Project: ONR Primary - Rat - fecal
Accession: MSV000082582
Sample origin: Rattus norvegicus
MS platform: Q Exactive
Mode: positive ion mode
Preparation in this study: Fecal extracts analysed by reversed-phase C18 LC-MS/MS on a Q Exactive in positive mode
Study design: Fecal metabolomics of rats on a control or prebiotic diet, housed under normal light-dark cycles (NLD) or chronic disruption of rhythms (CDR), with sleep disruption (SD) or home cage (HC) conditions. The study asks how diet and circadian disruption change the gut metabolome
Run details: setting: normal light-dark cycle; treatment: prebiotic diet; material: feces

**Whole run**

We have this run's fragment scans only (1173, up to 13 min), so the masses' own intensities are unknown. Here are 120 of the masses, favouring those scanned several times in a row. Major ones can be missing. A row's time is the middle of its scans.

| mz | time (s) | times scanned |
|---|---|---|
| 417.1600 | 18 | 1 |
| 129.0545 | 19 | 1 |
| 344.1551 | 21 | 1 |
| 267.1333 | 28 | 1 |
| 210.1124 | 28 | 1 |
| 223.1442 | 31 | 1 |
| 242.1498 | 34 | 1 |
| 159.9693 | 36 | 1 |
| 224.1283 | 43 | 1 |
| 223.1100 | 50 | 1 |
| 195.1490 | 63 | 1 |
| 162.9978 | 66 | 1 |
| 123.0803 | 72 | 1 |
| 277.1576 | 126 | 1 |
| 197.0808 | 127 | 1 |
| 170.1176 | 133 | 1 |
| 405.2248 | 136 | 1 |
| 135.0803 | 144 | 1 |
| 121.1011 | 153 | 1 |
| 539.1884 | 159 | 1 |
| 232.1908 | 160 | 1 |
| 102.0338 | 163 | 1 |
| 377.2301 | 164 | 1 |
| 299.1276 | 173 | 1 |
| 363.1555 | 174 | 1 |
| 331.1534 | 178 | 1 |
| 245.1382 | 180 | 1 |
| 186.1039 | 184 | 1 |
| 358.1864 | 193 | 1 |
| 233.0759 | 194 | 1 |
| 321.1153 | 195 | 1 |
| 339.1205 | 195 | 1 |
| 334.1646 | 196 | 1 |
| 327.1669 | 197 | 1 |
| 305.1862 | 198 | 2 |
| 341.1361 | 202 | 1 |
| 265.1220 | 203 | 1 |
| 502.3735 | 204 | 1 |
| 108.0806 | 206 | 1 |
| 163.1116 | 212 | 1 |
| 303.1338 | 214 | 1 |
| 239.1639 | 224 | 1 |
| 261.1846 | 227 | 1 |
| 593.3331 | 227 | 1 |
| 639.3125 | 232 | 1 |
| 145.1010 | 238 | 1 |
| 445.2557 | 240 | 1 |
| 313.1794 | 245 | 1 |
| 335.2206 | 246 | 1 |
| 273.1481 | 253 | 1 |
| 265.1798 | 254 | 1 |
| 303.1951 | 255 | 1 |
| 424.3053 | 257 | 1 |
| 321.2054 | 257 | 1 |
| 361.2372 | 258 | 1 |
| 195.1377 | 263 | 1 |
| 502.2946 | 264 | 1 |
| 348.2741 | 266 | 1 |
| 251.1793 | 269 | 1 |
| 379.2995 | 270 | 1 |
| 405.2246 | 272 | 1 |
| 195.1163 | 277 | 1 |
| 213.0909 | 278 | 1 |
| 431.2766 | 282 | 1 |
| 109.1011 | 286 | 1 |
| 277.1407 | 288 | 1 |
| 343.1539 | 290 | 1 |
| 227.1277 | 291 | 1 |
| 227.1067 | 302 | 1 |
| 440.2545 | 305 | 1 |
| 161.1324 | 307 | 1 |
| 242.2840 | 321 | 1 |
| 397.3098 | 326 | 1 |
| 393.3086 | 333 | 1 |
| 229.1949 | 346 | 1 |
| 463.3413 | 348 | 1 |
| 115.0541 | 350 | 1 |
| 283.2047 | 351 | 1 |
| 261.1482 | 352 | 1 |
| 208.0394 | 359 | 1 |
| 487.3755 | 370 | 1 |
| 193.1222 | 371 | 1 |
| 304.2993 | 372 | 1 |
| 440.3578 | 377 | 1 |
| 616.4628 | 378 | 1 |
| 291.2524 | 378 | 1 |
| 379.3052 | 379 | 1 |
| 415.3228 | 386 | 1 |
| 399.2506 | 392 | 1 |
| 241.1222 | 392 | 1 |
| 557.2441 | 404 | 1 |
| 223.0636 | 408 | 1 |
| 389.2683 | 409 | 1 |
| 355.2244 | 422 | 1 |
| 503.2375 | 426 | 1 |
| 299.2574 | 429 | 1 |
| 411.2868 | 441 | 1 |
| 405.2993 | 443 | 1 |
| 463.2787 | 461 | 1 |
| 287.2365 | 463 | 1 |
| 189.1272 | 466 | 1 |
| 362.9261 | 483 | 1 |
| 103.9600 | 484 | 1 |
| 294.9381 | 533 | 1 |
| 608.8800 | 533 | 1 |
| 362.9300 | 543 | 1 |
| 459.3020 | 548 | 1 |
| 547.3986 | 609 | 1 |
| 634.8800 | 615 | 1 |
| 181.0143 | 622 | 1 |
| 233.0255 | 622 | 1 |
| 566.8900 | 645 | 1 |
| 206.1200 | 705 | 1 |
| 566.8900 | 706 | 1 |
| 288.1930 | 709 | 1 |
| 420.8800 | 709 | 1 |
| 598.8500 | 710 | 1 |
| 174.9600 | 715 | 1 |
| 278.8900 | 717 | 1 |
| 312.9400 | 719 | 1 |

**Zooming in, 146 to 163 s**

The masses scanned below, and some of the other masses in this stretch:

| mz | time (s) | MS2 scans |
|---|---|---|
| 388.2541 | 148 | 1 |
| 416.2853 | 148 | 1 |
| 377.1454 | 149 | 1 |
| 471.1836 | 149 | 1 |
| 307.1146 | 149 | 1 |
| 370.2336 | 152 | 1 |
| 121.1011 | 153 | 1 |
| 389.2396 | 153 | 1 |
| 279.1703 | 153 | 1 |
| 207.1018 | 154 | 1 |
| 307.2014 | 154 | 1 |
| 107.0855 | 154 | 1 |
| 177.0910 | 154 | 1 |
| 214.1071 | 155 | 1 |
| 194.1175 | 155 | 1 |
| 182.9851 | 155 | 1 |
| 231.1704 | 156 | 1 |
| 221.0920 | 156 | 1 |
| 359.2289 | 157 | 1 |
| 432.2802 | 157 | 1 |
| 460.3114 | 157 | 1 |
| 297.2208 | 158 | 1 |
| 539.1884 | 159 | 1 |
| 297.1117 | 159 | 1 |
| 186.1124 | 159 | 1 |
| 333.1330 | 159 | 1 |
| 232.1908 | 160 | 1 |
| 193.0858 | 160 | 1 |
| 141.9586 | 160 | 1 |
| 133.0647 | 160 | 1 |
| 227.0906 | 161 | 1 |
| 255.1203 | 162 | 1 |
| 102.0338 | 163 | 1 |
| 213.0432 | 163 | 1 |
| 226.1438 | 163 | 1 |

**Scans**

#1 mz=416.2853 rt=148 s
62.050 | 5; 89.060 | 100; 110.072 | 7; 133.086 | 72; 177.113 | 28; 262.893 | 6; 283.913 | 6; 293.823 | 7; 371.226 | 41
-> Ion C18H42NO9+, likely [M+NH4]+ of C18H38O9; structure open.
Annotated peaks: 89.060 C4H9O2+; 133.086 C6H13O3+; 177.113 C8H17O4+; 371.226 C16H35O9+ loss of C2H7N
Structure candidates for C18H38O9 [M+NH4]+, most likely first: 3,6,9,12,15,18,21,24-octaoxahexacosan-1-ol, CCOCCOCCOCCOCCOCCOCCOCCOCCO, p=0.41; not listed, p=0.59

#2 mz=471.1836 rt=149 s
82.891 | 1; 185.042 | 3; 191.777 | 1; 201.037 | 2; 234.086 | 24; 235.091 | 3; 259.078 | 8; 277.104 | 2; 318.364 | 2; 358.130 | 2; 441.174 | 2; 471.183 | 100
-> Ion C20H32NaO11+, likely [M+Na]+ of C20H32O11; structure open.
Annotated peaks: 185.042 C6H10NaO5+; 201.037 C6H10NaO6+; 234.086 C11H15NaO4+•; 259.078 C9H16NaO7+; 277.104 C13H18NaO5+ loss of C7H14O6; 441.174 C19H30NaO10+ loss of CH2O; 471.183 C20H32NaO11+ precursor
Structure candidates for C20H32O11 [M+Na]+, most likely first: COc1cc(CCCO)cc(OC)c1OC(CO)COC1OC(CO)C(O)C(O)C1O (in silico), p=0.19; COc1cc(OC(CO)COC2OC(CO)C(O)C(O)C2O)c(OC)cc1CCCO, p=0.13; not listed, p=0.68

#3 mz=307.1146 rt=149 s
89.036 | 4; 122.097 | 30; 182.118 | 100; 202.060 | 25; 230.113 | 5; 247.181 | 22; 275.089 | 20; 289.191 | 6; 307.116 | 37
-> Best ion formula, uncertain: C14H20NaO6+. A better scan would help confirm this. Much of the strong signal is not assigned to this ion.

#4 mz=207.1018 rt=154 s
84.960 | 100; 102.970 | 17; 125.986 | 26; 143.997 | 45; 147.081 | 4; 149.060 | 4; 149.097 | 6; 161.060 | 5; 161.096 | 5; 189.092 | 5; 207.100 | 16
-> Likely calcium adduct ion: CaC6H19N2O3+.

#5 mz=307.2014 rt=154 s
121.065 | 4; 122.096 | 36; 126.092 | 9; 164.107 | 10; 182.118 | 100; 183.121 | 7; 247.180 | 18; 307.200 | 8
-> Ion C17H27N2O3+, likely [M+H]+ of C17H26N2O3; structure open.
Annotated peaks: 121.065 C8H9O+ loss of C9H18N2O2; 122.096 C8H12N+ loss of C9H15NO3; 126.092 C7H12NO+ loss of C10H15NO2; 164.107 C10H14NO+ loss of C7H13NO2; 182.118 C10H16NO2+ loss of C7H11NO; 247.180 C15H23N2O+ loss of C2H4O2; 307.200 C17H27N2O3+ precursor

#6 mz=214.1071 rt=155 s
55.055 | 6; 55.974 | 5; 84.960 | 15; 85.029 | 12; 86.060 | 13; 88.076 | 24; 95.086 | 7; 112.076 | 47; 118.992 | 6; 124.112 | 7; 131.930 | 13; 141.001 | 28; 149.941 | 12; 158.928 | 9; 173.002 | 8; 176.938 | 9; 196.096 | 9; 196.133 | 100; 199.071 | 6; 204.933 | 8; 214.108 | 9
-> Ion formula C10H16NO4+; adduct and structure open. A better scan would help confirm this.

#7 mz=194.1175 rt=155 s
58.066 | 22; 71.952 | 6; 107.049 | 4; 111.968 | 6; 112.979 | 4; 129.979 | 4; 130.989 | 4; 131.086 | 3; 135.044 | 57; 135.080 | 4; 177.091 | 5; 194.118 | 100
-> Ion C11H16NO2+, likely [M]+ of C11H16NO2; structure open.
Annotated peaks: 58.066 C3H8N+ loss of C8H8O2; 107.049 C7H7O+ loss of C4H9NO; 131.086 C10H11+ loss of CH5NO2; 135.044 C8H7O2+ loss of C3H9N; 135.080 C9H11O+ loss of C2H5NO; 177.091 C11H13O2+ loss of NH3; 194.118 C11H16NO2+ precursor
Structure candidates for C11H16NO2 [M]+, most likely first: (4-carboxyphenyl)methyl-trimethylazanium, C[N+](C)(C)Cc1ccc(C(=O)O)cc1, p=0.48; (3-carboxyphenyl)methyl-trimethylazanium, C[N+](C)(C)Cc1cccc(C(=O)O)c1, p=0.03; not listed, p=0.49

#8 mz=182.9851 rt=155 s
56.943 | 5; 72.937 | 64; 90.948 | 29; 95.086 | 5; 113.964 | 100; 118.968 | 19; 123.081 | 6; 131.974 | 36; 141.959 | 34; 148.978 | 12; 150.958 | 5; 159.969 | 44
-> Reads as inorganic or metal-containing ion.

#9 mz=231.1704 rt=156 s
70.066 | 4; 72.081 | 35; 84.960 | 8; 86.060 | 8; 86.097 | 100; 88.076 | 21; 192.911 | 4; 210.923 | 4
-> Ion C11H23N2O3+, likely [M+H]+ of C11H22N2O3; structure open. Class: Carboxylic acids and derivatives.
Annotated peaks: 70.066 C4H8N+ loss of C7H15NO3; 72.081 C4H10N+ loss of C7H13NO3; 86.060 C4H8NO+ loss of C7H15NO2; 86.097 C5H12N+ loss of C6H11NO3; 88.076 C4H10NO+ loss of C7H13NO2
Structure candidates for C11H22N2O3 [M+H]+, most likely first: Valylleucine, CC(C)CC(NC(=O)C(N)C(C)C)C(=O)O, p=0.18; ValylIsoleucine, CCC(C)C(NC(=O)C(N)C(C)C)C(=O)O, p=0.08; not listed, p=0.74

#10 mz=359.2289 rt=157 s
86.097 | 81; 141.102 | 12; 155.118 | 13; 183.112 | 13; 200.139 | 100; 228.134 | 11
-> [M+H]+ of C16H30N4O5; a weak lead is Asn-Ile-Leu, CCC(C)C(NC(=O)C(N)CC(N)=O)C(=O)NC(CC(C)C)C(=O)O or something close to it. Class: Polypeptides.
Annotated peaks: 86.097 C5H12N+; 141.102 C7H13N2O+; 155.118 C8H15N2O+; 183.112 C9H15N2O2+ loss of C7H16N2O3; 200.139 C9H18N3O2+ loss of C7H13NO3; 228.134 C10H18N3O3+ loss of C6H13NO2

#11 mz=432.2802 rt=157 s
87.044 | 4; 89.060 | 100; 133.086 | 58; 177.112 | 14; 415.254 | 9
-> Likely Nonaethylene glycol, OCCOCCOCCOCCOCCOCCOCCOCCOCCO (C18H38O10, [M+NH4]+). Class: Organooxygen compounds.
Annotated peaks: 87.044 C4H7O2+; 89.060 C4H9O2+ (piece *CCOCCO); 133.086 C6H13O3+ (piece *CCOCCOCCO); 177.112 C8H17O4+ (piece *CCOCCOCCOCCO); 415.254 C18H39O10+ loss of NH3
Structure candidates for C18H38O10 [M+NH4]+, most likely first: Nonaethylene glycol, OCCOCCOCCOCCOCCOCCOCCOCCOCCO, p=0.88; not listed, p=0.12

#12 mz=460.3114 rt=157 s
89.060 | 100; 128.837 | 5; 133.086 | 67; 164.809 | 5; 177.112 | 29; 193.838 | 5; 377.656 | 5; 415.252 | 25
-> [M+NH4]+ of C20H42O10; best candidate, uncertain: PEG-10EO, CCOCCOCCOCCOCCOCCOCCOCCOCCOCCO. Class: Organooxygen compounds.
Annotated peaks: 89.060 C4H9O2+; 133.086 C6H13O3+; 177.112 C8H17O4+; 415.252 C18H39O10+ loss of C2H7N
Structure candidates for C20H42O10 [M+NH4]+, most likely first: PEG-10EO, CCOCCOCCOCCOCCOCCOCCOCCOCCOCCO, p=0.53; not listed, p=0.47

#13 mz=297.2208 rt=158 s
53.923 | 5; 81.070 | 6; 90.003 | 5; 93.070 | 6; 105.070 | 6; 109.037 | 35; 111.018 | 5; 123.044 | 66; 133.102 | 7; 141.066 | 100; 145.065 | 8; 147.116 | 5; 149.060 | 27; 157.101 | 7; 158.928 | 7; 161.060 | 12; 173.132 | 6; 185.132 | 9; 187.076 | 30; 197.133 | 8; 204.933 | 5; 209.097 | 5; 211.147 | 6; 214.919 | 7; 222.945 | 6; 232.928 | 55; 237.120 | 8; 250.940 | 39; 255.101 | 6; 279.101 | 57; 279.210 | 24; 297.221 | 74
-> Best ion formula, uncertain: C21H29O+. A better scan would help confirm this. Much of the strong signal is not assigned to this ion.

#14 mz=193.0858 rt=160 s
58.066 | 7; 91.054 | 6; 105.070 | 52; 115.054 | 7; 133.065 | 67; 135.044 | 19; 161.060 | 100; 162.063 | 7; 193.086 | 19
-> Neutral formula C11H14O4 ([M+H-H2O]+); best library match Sinapyl alcohol, SMILES COc1cc(C=CCO)cc(OC)c1O.
Annotated peaks: 91.054 C7H7+ benzyl/tropylium; 105.070 C8H9+ loss of C3H4O3; 115.054 C9H7+ loss of C2H6O3; 133.065 C9H9O+ loss of C2H4O2; 135.044 C8H7O2+ loss of C3H6O; 161.060 C10H9O2+ loss of CH4O; 193.086 C11H13O3+ precursor

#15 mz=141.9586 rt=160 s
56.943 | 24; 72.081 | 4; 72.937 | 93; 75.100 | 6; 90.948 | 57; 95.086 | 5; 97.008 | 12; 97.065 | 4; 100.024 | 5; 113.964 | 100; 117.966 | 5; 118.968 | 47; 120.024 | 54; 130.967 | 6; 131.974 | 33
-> Reads as inorganic or metal-containing ion.

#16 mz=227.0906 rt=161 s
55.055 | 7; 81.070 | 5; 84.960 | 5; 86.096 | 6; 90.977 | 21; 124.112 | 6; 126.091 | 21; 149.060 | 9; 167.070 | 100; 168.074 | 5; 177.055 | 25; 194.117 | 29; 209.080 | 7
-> Ion formula C11H15O5+; adduct and structure open. A better scan would help confirm this.
Annotated peaks: 55.055 C4H7+ loss of C7H8O5; 81.070 C6H9+ loss of C5H6O5; 149.060 C9H9O2+ loss of C2H6O3; 167.070 C9H11O3+ loss of C2H4O2; 177.055 C10H9O3+

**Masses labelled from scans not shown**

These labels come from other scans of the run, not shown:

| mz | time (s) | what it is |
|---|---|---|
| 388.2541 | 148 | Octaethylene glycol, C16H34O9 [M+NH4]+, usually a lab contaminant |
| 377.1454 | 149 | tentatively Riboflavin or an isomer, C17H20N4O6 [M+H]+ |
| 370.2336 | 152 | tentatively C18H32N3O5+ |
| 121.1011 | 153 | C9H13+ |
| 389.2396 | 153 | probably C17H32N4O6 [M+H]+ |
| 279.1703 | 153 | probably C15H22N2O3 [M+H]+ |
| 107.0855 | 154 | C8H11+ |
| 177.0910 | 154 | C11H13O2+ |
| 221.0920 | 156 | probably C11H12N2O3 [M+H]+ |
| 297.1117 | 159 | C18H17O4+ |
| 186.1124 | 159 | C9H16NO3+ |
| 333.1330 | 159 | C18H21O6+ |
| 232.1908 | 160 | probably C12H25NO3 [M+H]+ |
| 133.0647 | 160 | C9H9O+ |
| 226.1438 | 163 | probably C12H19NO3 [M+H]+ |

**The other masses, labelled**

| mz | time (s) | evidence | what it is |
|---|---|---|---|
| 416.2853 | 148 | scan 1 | probably C18H38O9 [M+NH4]+ |
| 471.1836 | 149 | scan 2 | probably C20H32O11 [M+Na]+ |
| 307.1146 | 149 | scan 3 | tentatively C14H20NaO6+ (the spectrum may be mixed) |
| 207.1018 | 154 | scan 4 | probably a calcium adduct ion |
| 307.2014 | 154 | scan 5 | probably C17H26N2O3 [M+H]+ |
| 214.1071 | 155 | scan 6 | probably C10H16NO4+ |
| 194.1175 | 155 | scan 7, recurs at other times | probably C11H16NO2 [M]+ (perhaps background, or a peak's tail) |
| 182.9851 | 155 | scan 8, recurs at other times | probably an inorganic or metal-containing ion (perhaps background, or a peak's tail) |
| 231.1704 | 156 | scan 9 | probably C11H22N2O3 [M+H]+ |
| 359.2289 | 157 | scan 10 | tentatively Asn-Ile-Leu or an isomer, C16H30N4O5 [M+H]+ |
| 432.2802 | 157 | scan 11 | likely Nonaethylene glycol, C18H38O10 [M+NH4]+, usually a lab contaminant |
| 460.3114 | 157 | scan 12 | tentatively PEG-10EO, C20H42O10 [M+NH4]+, usually a lab contaminant |
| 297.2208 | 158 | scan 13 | tentatively C21H29O+ (the spectrum may be mixed) |
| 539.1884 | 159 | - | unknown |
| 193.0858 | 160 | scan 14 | putatively Sinapyl alcohol, C11H14O4 [M+H-H2O]+ |
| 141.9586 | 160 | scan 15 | probably an inorganic or metal-containing ion |
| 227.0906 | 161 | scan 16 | probably C11H15O5+ |
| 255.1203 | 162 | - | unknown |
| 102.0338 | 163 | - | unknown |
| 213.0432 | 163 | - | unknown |